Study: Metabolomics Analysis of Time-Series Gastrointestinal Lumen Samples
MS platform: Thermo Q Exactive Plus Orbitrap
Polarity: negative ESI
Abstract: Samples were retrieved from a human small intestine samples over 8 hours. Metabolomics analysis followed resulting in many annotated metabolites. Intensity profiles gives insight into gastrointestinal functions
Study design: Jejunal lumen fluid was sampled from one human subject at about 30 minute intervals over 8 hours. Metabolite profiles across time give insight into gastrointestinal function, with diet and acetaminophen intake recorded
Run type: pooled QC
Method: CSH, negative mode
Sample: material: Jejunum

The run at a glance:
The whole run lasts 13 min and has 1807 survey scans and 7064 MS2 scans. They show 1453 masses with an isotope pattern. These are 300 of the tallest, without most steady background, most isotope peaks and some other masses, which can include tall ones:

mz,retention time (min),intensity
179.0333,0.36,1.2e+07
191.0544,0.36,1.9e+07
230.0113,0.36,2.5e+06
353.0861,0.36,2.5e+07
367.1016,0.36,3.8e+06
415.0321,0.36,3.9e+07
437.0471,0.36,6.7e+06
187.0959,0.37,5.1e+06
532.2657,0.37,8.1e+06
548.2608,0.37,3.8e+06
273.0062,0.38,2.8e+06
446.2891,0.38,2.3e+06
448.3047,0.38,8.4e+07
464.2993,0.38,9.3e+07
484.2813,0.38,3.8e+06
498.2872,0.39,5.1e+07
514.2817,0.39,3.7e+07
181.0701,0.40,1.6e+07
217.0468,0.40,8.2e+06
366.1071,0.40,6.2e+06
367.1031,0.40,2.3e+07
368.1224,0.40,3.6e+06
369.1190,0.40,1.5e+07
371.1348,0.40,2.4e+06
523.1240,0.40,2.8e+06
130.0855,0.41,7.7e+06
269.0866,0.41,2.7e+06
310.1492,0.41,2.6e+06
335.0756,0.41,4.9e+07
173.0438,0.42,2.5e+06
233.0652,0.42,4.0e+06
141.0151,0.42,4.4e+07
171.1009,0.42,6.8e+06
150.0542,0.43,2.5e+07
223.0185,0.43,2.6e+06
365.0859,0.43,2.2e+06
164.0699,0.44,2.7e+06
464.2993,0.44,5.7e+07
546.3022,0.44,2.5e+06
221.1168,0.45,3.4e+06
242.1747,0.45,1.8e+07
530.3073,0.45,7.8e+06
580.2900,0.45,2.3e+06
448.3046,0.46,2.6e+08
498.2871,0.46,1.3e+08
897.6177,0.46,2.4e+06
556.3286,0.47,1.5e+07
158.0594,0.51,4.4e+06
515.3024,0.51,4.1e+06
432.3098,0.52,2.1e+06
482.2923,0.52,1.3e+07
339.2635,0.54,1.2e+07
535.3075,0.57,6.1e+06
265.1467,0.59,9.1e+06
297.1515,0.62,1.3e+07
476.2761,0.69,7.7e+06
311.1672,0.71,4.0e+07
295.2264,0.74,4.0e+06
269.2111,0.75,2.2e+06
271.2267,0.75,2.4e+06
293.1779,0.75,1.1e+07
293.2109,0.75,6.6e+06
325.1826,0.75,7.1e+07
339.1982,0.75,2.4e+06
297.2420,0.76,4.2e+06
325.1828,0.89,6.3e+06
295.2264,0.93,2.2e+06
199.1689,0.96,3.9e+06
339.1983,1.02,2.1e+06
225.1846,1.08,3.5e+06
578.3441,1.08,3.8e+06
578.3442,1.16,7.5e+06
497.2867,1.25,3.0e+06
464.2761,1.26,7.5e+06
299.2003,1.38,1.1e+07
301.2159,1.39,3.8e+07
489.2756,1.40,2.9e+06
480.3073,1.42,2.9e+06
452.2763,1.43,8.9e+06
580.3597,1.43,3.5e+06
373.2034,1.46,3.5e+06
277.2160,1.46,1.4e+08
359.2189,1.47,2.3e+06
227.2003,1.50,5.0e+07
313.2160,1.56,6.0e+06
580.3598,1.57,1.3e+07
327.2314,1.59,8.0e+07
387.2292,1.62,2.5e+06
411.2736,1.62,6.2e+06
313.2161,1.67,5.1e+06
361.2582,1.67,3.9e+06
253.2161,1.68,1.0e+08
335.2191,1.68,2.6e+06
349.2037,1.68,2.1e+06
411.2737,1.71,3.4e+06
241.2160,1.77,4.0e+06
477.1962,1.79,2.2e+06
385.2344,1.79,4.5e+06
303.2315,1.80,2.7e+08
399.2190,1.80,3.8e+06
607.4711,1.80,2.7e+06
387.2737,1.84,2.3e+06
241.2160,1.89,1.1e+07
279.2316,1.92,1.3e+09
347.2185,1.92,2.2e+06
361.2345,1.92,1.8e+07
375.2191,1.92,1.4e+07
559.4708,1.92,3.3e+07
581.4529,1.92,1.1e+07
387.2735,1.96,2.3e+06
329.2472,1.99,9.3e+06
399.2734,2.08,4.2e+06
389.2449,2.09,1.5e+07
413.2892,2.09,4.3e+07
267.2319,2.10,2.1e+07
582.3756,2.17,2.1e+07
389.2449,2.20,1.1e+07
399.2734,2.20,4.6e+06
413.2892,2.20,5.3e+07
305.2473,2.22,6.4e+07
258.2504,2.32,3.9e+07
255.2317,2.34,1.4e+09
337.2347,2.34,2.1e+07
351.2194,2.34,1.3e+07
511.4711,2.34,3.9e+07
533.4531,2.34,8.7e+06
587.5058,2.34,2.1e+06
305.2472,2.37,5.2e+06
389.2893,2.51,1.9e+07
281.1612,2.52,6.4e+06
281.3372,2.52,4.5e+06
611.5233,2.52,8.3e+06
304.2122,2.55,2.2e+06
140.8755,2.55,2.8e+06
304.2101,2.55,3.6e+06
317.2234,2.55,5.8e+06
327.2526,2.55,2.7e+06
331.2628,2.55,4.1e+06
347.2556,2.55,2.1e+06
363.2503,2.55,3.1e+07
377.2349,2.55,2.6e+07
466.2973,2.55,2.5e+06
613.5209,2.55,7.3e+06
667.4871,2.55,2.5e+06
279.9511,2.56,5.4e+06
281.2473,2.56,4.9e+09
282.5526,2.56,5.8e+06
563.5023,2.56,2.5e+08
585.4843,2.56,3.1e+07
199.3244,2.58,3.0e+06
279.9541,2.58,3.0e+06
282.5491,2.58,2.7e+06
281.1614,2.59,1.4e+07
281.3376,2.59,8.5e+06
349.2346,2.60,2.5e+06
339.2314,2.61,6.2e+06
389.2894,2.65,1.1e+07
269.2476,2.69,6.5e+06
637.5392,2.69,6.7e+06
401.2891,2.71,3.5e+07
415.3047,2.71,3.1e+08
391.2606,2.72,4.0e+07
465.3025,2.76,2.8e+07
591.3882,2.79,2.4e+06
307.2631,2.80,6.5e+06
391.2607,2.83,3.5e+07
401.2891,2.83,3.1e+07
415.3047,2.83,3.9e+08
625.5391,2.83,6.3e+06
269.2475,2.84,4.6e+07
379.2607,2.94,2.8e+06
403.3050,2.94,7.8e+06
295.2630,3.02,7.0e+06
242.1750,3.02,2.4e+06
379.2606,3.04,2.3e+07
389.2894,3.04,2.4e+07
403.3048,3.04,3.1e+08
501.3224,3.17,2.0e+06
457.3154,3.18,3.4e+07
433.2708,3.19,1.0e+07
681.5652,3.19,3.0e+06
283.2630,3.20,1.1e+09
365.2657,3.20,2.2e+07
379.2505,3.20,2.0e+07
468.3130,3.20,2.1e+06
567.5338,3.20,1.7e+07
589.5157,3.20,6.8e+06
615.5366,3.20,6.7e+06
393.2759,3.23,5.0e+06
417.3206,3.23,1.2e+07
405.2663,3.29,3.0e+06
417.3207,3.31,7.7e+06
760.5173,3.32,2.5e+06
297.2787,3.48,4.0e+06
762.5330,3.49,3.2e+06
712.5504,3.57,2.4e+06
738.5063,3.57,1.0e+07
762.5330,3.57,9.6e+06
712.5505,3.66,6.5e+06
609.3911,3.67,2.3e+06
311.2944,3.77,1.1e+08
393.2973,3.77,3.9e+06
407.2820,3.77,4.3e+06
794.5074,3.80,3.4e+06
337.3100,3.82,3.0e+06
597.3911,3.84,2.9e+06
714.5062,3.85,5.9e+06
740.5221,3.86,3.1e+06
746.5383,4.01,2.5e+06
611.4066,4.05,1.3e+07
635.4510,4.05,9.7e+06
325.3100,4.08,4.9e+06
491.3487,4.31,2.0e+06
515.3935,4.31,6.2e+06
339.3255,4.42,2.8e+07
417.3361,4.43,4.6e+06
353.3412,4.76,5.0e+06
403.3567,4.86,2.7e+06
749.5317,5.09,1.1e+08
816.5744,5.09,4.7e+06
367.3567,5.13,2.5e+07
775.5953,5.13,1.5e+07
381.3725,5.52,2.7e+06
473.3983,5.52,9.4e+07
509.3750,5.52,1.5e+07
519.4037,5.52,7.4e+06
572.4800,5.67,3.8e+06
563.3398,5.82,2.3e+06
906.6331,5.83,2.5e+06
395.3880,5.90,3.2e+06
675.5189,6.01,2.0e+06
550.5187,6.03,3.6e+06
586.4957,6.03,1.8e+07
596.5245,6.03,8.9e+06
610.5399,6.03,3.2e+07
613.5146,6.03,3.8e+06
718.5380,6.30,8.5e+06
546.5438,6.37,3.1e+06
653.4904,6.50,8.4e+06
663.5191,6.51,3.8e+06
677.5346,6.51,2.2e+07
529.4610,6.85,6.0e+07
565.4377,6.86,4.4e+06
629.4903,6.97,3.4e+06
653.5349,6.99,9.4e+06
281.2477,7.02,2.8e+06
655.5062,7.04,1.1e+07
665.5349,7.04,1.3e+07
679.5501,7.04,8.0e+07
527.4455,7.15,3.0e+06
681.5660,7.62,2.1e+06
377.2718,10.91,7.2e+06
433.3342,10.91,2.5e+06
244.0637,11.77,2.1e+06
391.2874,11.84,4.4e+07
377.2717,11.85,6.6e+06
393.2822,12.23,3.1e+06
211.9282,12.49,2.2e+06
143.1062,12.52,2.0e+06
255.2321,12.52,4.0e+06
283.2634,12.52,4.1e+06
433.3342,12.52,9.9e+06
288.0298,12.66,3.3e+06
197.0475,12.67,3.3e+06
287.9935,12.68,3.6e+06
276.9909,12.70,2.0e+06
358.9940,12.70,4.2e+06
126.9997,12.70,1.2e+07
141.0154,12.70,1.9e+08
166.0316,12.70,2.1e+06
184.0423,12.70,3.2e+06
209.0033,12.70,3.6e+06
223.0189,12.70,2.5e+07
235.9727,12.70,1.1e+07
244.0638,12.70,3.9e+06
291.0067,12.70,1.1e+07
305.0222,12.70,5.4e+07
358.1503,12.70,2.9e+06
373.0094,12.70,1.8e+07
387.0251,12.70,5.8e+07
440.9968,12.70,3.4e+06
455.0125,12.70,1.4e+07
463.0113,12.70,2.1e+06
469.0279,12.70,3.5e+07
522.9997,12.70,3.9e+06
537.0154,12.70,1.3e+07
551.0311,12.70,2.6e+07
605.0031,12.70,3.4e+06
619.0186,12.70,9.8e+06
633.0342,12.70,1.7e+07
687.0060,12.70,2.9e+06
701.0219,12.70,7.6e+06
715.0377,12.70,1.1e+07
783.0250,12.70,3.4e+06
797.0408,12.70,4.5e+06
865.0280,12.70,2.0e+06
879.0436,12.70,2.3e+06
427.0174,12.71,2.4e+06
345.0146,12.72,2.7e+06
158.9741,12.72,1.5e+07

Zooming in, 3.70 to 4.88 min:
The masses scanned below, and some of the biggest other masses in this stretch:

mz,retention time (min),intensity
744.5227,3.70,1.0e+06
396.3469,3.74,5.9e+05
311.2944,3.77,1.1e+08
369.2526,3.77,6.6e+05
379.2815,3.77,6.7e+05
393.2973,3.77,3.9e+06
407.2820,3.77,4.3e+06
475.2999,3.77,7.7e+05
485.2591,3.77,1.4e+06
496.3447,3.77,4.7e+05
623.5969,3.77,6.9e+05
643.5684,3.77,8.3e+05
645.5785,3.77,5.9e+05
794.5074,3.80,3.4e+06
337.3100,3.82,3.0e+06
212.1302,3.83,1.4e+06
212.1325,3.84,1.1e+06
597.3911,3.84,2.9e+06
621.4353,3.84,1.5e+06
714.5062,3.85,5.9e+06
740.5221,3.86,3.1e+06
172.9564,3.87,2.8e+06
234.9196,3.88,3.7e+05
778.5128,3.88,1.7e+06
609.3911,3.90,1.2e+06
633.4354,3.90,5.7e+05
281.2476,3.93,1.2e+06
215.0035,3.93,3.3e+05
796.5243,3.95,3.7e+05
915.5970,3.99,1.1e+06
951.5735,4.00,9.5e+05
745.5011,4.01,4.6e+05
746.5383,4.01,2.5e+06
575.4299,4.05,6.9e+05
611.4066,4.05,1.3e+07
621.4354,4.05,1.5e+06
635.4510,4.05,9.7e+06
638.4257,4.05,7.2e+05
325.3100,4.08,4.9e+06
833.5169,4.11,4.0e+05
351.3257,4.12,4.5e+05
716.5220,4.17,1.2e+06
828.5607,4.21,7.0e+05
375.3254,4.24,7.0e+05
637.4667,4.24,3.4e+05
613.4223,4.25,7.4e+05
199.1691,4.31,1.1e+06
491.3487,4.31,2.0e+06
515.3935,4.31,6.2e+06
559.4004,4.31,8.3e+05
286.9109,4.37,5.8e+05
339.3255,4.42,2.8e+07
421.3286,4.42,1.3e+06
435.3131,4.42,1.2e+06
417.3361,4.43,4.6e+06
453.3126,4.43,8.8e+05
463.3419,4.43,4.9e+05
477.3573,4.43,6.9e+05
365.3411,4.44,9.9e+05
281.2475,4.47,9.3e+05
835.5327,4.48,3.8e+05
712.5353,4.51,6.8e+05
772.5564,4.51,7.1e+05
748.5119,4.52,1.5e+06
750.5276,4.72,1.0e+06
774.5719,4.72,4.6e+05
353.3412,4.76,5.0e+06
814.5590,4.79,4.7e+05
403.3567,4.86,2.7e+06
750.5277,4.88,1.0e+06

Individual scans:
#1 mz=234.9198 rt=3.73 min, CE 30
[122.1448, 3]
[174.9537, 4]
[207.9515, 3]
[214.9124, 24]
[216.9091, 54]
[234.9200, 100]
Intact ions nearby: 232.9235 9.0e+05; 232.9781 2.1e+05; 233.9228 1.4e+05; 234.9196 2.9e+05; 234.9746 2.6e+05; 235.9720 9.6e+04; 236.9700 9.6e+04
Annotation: Reads as inorganic or metal-containing ion. This scan alone may not settle the call. (p = 0.78)

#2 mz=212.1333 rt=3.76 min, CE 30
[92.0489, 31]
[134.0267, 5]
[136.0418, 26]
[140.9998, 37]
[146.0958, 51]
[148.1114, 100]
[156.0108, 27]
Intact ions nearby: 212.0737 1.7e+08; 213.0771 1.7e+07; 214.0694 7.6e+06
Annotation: Not annotated. The spectrum may be mixed.

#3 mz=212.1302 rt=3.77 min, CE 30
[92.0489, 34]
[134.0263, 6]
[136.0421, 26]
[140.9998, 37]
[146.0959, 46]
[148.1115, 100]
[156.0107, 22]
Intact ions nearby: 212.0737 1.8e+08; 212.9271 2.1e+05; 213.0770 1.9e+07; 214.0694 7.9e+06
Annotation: No annotation. The spectrum may be mixed.

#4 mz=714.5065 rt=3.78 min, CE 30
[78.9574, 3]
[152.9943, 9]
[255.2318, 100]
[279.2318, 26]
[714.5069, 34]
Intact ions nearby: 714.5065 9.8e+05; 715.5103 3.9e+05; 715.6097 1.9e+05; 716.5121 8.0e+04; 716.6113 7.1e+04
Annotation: Likely formula C39H74NO8P ([M-H]-, ion C39H73NO8P-). (p = 0.99). Class: Glycerophospholipids.
Assigned peaks: 152.9943: C3H6O5P-; 255.2318: C16H31O2-; 279.2318: C18H31O2-; 714.5069: C39H73NO8P- precursor
Chance of each structure for C39H74NO8P [M-H]-: 0.17 LNAPE 16:0/N-18:2, CCCCCC=CCC=CCCCCCCCC(=O)NCCOP(=O)(O)OCC(O)COC(=O)CCCCCCCCCCCCCCC; 0.04 CCCC=CCC=CCCCCCCCC(=O)NCCOP(=O)(O)OCC(O)COC(=O)CCCCCCCCCCCCCCCCC; 0.04 CCCCC=CCC=CCCCCCCCC(=O)NCCOP(=O)(O)OCC(O)COC(=O)CCCCCCCCCCCCCCCC; 0.04 CCCCCCC=CCC=CCCCCCCCC(=O)NCCOP(=O)(O)OCC(O)COC(=O)CCCCCCCCCCCCCC; 0.71 not listed

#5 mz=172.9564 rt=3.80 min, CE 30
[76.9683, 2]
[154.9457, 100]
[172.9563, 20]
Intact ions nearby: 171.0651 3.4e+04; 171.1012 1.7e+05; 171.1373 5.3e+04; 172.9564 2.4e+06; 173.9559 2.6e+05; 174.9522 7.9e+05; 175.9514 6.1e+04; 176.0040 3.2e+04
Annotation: Tentative composition C7H3Cl2O-. Possibly formed in the source. (p = 0.83)

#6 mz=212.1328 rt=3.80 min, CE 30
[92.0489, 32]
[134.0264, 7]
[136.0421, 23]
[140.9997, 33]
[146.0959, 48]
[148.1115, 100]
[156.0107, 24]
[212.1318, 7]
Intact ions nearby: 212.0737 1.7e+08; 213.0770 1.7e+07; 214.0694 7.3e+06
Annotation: Not annotated. The spectrum may be mixed.

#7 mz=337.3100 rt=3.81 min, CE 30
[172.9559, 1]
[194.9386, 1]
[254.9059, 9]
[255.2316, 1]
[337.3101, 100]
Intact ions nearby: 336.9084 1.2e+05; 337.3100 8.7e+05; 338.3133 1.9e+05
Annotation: Tentative composition C22H41O2-.

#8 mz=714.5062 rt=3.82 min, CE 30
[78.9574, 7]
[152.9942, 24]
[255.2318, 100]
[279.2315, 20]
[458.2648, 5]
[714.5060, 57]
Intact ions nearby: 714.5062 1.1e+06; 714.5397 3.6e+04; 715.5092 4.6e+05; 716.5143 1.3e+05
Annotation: Likely formula C39H74NO8P ([M-H]-, ion C39H73NO8P-). (p = 0.99). Class: Glycerophospholipids.
Assigned peaks: 152.9942: C3H6O5P-; 255.2318: C16H31O2-; 279.2315: C18H31O2-; 458.2648: C23H41NO6P-; 714.5060: C39H73NO8P- precursor
Chance of each structure for C39H74NO8P [M-H]-: 0.17 LNAPE 16:0/N-18:2, CCCCCC=CCC=CCCCCCCCC(=O)NCCOP(=O)(O)OCC(O)COC(=O)CCCCCCCCCCCCCCC; 0.04 CCCC=CCC=CCCCCCCCC(=O)NCCOP(=O)(O)OCC(O)COC(=O)CCCCCCCCCCCCCCCCC; 0.04 CCCCC=CCC=CCCCCCCCC(=O)NCCOP(=O)(O)OCC(O)COC(=O)CCCCCCCCCCCCCCCC; 0.04 CCCCCCC=CCC=CCCCCCCCC(=O)NCCOP(=O)(O)OCC(O)COC(=O)CCCCCCCCCCCCCC; 0.71 not listed

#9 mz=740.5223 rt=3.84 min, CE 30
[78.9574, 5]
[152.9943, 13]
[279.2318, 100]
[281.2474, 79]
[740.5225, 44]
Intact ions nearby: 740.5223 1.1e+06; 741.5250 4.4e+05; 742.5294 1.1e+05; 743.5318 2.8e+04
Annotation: Likely formula C41H76NO8P ([M-H]-, ion C41H75NO8P-). (p = 1.00). Class: Glycerophospholipids.
Assigned peaks: 152.9943: C3H6O5P-; 279.2318: C18H31O2-; 281.2474: C18H33O2-; 740.5225: C41H75NO8P- precursor

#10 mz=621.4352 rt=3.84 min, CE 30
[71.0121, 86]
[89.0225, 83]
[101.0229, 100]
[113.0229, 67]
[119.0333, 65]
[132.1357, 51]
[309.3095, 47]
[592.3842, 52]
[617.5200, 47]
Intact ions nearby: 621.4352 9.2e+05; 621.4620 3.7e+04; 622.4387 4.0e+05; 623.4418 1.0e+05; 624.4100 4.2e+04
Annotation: Tentative composition C36H61O8-. This scan alone may not settle the call. Some main peaks are unassigned, so the spectrum may be mixed.

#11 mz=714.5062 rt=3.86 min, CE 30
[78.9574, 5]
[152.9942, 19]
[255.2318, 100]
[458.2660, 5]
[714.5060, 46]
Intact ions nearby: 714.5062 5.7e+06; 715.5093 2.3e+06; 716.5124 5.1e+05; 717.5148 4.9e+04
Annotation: Likely formula C39H74NO8P ([M-H]-, ion C39H73NO8P-). (p = 0.99). Class: Glycerophospholipids.
Assigned peaks: 152.9942: C3H6O5P-; 255.2318: C16H31O2-; 458.2660: C23H41NO6P-; 714.5060: C39H73NO8P- precursor
Chance of each structure for C39H74NO8P [M-H]-: 0.17 LNAPE 16:0/N-18:2, CCCCCC=CCC=CCCCCCCCC(=O)NCCOP(=O)(O)OCC(O)COC(=O)CCCCCCCCCCCCCCC; 0.04 CCCC=CCC=CCCCCCCCC(=O)NCCOP(=O)(O)OCC(O)COC(=O)CCCCCCCCCCCCCCCCC; 0.04 CCCCC=CCC=CCCCCCCCC(=O)NCCOP(=O)(O)OCC(O)COC(=O)CCCCCCCCCCCCCCCC; 0.04 CCCCCCC=CCC=CCCCCCCCC(=O)NCCOP(=O)(O)OCC(O)COC(=O)CCCCCCCCCCCCCC; 0.71 not listed

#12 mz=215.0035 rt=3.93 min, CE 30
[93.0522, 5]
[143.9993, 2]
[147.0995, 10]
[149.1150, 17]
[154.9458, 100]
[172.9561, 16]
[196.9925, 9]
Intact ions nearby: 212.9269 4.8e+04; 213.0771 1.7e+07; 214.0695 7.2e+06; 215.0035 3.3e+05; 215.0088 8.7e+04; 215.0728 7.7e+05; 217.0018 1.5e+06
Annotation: Ranked ion formulas (unconfirmed): C8H8ClN2OS- 0.39; C10H9Cl2O- 0.32; C7H8N2O2PS- 0.08. The spectrum may be mixed.

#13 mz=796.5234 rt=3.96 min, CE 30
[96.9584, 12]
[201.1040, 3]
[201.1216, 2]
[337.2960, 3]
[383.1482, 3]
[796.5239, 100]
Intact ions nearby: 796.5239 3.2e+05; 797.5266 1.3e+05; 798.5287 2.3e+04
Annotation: Tentative composition C40H78NO12S-.

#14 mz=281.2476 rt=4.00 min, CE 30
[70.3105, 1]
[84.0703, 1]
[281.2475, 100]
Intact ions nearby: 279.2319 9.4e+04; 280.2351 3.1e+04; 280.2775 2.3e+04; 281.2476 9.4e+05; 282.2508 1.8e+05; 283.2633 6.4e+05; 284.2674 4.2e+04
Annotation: Ion formula C18H33O2-; adduct and structure open. This scan alone may not settle the call.

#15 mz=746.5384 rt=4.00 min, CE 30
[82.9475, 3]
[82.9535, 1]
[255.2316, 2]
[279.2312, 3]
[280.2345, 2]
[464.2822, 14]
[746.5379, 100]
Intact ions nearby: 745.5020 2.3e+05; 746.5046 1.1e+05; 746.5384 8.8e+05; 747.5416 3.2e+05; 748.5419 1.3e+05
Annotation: [M-H]- of C44H77NO6S; probably CCCCCCCCC=CCCCCCCCC(=O)OC1CCC2(C)C(CCC3C2CCC2(C)C(C(C)CCC(=O)NCCS(=O)(=O)O)CCC32)C1 or a near isomer. (p = 0.72).
Assigned peaks: 255.2316: C16H31O2-; 279.2312: C18H31O2-; 464.2822: C26H42NO4S-; 746.5379: C44H76NO6S- precursor

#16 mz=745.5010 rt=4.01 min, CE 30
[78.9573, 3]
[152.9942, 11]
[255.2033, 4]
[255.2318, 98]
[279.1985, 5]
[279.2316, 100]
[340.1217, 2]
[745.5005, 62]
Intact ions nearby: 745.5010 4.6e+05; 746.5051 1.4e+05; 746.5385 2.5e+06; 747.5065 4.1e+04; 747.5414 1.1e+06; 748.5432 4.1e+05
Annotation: Fragments are those of a phosphatidylglycerol (or its isomer BMP). Mass fits PG 16:0_18:2, C40H75O10P, as [M-H]-. Chain lengths come from the fragments; sn-positions and double-bond positions are open.
Assigned peaks: 152.9942: C3H6O5P-; 255.2318: C16H31O2-; 279.2316: C18H31O2-; 745.5005: C40H74O10P- precursor

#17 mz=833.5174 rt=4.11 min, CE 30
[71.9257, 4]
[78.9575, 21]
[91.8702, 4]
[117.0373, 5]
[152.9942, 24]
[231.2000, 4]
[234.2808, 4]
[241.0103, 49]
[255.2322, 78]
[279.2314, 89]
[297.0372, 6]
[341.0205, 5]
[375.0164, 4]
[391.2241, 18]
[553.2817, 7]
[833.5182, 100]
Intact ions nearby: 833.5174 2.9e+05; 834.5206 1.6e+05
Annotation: Lipid: PI 16:0_18:2 (C43H79O13P, [M-H]-). Double-bond positions are not determined.
Assigned peaks: 152.9942: C3H6O5P-; 241.0103: C6H10O8P-; 255.2322: C16H31O2-; 279.2314: C18H31O2-; 833.5182: C43H78O13P- precursor

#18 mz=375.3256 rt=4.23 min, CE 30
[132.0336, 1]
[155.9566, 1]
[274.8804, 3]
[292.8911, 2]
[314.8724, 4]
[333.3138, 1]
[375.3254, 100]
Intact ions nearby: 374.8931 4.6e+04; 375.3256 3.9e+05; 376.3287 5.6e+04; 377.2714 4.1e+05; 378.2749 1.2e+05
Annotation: Likely formula C25H44O2 ([M-H]-, ion C25H43O2-).

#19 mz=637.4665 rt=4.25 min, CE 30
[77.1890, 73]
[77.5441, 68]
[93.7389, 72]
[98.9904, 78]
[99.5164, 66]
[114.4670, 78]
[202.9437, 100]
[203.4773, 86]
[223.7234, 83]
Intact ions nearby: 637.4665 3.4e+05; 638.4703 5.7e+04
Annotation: Ion formula C37H65O8-; adduct and structure open. This scan alone may not settle the call. Some main peaks are unassigned, so the spectrum may be mixed.

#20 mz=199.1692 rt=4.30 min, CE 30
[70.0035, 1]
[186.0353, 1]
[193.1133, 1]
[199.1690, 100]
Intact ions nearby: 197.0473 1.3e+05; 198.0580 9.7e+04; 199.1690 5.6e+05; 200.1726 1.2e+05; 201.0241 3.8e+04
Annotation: Tentative composition C12H23O2-.

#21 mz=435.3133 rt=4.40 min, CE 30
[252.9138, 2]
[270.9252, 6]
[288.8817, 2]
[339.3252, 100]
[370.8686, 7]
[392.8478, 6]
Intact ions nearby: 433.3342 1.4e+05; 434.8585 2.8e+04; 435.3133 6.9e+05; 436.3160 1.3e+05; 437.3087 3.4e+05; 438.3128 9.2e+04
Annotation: Ranked ion formulas (unconfirmed): C23H47O5S- 0.28.

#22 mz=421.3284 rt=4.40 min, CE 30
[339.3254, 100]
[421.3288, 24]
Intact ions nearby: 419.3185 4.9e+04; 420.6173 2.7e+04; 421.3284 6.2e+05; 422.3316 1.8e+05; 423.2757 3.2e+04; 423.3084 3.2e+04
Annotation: Ion formula C26H45O4-; adduct and structure open. This scan alone may not settle the call. (p = 0.90).
Assigned peaks: 339.3254: C22H43O2- (C4H2O2 lost); 421.3288: C26H45O4- precursor
Chance of each structure for C25H44O2 [M+HCOO]-: 0.30 5-Nonadecylresorcinol, CCCCCCCCCCCCCCCCCCCc1cc(O)cc(O)c1; 0.70 not listed

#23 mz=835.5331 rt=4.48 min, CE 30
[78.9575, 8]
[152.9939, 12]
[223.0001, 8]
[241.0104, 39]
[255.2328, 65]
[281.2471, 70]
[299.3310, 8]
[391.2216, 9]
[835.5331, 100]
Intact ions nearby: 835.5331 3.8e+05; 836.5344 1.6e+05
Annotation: phosphatidylinositol; PI 16:0_18:1; C43H81O13P; [M-H]-.
Assigned peaks: 152.9939: C3H6O5P-; 223.0001: C6H8O7P-; 241.0104: C6H10O8P-; 255.2328: C16H31O2-; 281.2471: C18H33O2-; 299.3310: C20H43O-; 391.2216: C19H36O6P-; 835.5331: C43H80O13P- precursor

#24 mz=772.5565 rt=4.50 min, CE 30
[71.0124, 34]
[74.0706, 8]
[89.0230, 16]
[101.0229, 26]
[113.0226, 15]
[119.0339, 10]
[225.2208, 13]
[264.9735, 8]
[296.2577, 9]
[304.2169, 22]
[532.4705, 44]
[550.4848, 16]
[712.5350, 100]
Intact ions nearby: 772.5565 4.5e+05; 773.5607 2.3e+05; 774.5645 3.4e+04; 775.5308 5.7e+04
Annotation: Lipid HexCer 34:2;O3 (C40H75NO9, [M+CH3COO]-); chains and positions are not fixed. (p = 0.95).
Assigned peaks: 89.0230: C3H5O3-; 101.0229: C4H5O3-; 119.0339: C4H7O4-; 225.2208: C15H29O-; 296.2577: C18H34NO2-; 304.2169: C23H28-•; 532.4705: C34H62NO3-; 712.5350: C40H74NO9- (C2H4O2 lost)

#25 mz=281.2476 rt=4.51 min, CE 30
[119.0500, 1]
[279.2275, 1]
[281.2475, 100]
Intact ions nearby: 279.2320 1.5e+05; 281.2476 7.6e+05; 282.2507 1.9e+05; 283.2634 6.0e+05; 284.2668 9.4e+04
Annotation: Tentative composition C18H33O2-. Possibly formed in the source.

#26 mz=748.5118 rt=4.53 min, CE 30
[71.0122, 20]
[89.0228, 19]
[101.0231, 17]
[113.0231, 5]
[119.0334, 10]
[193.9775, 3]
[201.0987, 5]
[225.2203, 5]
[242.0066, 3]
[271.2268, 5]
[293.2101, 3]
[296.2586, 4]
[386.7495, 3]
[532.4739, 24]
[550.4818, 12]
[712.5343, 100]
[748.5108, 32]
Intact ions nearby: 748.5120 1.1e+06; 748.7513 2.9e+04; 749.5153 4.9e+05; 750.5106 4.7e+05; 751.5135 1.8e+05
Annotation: Comes out with scan 24, and together they fit one molecule, C40H75NO9, as [M+CH3COO]- there and [M+Cl]- here. That would make the ion C40H75ClNO9-.
Assigned peaks: 101.0231: C4H5O3-; 113.0231: C5H5O3-; 119.0334: C4H7O4-; 225.2203: C15H29O-; 271.2268: C16H31O3-; 532.4739: C36H65Cl-•; 550.4818: C34H64NO4-; 712.5343: C40H74NO9- (HCl lost); 748.5108: C40H75ClNO9- precursor

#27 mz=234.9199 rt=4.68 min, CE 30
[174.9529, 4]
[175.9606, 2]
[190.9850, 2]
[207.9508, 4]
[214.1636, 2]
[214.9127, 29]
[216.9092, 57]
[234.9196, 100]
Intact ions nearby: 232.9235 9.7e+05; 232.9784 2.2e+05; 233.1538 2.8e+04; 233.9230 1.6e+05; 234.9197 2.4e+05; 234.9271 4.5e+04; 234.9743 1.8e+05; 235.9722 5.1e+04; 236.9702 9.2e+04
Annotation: Reads as inorganic or metal-containing ion. This scan alone may not settle the call. (p = 0.78)

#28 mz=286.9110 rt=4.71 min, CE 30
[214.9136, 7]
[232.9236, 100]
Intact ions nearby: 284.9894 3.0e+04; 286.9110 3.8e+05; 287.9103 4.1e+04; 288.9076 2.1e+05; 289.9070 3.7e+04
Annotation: Reads as inorganic or metal-containing ion. (p = 0.65)

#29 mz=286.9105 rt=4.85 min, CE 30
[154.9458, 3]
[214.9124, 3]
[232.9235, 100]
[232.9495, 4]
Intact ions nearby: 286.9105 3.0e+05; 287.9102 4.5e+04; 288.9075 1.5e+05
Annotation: Reads as inorganic or metal-containing ion. This scan alone may not settle the call. (p = 0.78)

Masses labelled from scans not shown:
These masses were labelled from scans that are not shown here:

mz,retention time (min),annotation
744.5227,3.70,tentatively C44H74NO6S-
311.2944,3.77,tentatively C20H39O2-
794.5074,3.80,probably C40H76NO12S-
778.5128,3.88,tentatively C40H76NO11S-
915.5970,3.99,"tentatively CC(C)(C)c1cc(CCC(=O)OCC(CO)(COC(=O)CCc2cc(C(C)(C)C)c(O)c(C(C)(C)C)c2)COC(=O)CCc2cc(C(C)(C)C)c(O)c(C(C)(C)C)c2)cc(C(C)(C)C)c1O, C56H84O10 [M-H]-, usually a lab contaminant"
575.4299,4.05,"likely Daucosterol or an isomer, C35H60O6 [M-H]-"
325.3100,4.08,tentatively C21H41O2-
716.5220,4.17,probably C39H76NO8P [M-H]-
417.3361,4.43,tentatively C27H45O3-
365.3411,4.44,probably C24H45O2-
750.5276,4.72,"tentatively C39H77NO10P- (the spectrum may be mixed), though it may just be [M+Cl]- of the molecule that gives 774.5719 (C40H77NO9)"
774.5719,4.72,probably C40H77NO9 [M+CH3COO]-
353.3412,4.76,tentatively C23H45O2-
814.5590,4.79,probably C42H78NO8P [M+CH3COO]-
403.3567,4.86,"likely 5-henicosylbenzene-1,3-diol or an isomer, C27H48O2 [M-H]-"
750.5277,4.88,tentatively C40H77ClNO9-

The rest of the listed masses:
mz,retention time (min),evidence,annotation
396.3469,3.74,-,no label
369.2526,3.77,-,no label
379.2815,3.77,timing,probably [M-H+HCOONa]- of the molecule that gives 311.2944 (tentatively C20H40O2)
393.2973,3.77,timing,probably [M-H+CH3COONa]- of the molecule that gives 311.2944 (tentatively C20H40O2)
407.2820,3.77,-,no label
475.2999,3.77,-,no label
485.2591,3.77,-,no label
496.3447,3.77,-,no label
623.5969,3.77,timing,probably [2M-H]- of the molecule that gives 311.2944 (tentatively C20H40O2)
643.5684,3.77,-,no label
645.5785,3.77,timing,probably [2M+Na-2H]- of the molecule that gives 311.2944 (tentatively C20H40O2)
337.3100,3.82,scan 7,tentatively C22H41O2-
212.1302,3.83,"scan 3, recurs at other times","no label (perhaps background, or a peak's tail)"
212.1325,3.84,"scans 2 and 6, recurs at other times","no label (perhaps background, or a peak's tail)"
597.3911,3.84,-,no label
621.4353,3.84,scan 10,tentatively C36H61O8- (the spectrum may be mixed)
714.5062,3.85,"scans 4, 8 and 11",probably C39H74NO8P [M-H]-
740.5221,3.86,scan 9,probably C41H76NO8P [M-H]-
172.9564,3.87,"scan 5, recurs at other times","tentatively C7H3Cl2O- (perhaps background, or a peak's tail)"
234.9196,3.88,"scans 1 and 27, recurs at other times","probably an inorganic or metal-containing ion (perhaps background, or a peak's tail)"
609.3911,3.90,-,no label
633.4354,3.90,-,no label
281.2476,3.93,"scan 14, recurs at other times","probably C18H33O2- (perhaps background, or a peak's tail)"
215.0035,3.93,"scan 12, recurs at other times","no label (perhaps background, or a peak's tail)"
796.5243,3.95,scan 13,tentatively C40H78NO12S-
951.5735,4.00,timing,"probably [M+Cl]- of the molecule that gives 915.5970 (C56H84O10), usually a lab contaminant"
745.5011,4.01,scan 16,"PG 16:0_18:2 or its isomer BMP, C40H75O10P [M-H]-"
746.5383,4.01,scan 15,"likely CCCCCCCCC=CCCCCCCCC(=O)OC1CCC2(C)C(CCC3C2CCC2(C)C(C(C)CCC(=O)NCCS(=O)(=O)O)CCC32)C1 or an isomer, C44H77NO6S [M-H]-"
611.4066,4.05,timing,probably [M+Cl]- of the molecule that gives 575.4299 (likely Daucosterol or an isomer)
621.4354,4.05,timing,probably [M+HCOO]- of the molecule that gives 575.4299 (likely Daucosterol or an isomer)
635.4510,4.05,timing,probably [M+CH3COO]- of the molecule that gives 575.4299 (likely Daucosterol or an isomer)
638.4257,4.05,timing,probably [M+NO3]- of the molecule that gives 575.4299 (likely Daucosterol or an isomer)
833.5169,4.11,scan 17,"PI 16:0_18:2, C43H79O13P [M-H]-"
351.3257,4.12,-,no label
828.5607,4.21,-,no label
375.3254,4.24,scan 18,probably C25H44O2 [M-H]-
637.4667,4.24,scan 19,probably C37H65O8- (the spectrum may be mixed)
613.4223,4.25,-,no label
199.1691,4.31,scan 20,tentatively C12H23O2-
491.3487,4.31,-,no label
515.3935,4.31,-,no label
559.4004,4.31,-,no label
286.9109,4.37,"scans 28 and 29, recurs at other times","probably an inorganic or metal-containing ion (perhaps background, or a peak's tail)"
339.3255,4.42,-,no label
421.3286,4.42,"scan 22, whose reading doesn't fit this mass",no label
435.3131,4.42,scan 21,no label
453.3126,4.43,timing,probably [M+Cl]- of the molecule that gives 417.3361 (tentatively C27H46O3)
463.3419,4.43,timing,probably [M+HCOO]- of the molecule that gives 417.3361 (tentatively C27H46O3)
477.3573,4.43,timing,probably [M+CH3COO]- of the molecule that gives 417.3361 (tentatively C27H46O3)
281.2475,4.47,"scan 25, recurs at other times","tentatively C18H33O2- (perhaps background, or a peak's tail)"
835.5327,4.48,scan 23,"PI 16:0_18:1, C43H81O13P [M-H]-"
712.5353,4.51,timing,probably [M-H]- of the molecule that gives 772.5564 (HexCer 34:2;O3)
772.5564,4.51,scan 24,"HexCer 34:2;O3, C40H75NO9 [M+CH3COO]-"
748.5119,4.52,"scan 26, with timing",probably [M+Cl]- of the molecule that gives 772.5564 (HexCer 34:2;O3)

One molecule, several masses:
- At 3.77 min, 5 masses probably come from one molecule, C20H40O2: 311.2944 [M-H]-, 379.2815 [M-H+HCOONa]-, 393.2973 [M-H+CH3COONa]-, 623.5969 [2M-H]- and 645.5785 [2M+Na-2H]-.
- At 3.99 min, 2 masses probably come from one molecule, tentatively CC(C)(C)c1cc(CCC(=O)OCC(CO)(COC(=O)CCc2cc(C(C)(C)C)c(O)c(C(C)(C)C)c2)COC(=O)CCc2cc(C(C)(C)C)c(O)c(C(C)(C)C)c2)cc(C(C)(C)C)c1O (C56H84O10), usually a lab contaminant: 915.5970 [M-H]- and 951.5735 [M+Cl]-.
- At 4.05 min, 5 masses probably come from one molecule, likely Daucosterol or an isomer (C35H60O6): 575.4299 [M-H]-, 621.4354 [M+HCOO]-, 635.4510 [M+CH3COO]-, 611.4066 [M+Cl]- and 638.4257 [M+NO3]-.
- At 4.43 min, 4 masses probably come from one molecule, C27H46O3: 417.3361 [M-H]-, 463.3419 [M+HCOO]-, 477.3573 [M+CH3COO]- and 453.3126 [M+Cl]-.
- At 4.51 min, 3 masses probably come from one molecule, HexCer 34:2;O3 (C40H75NO9): 772.5564 [M+CH3COO]-, 712.5353 [M-H]- and 748.5119 [M+Cl]-.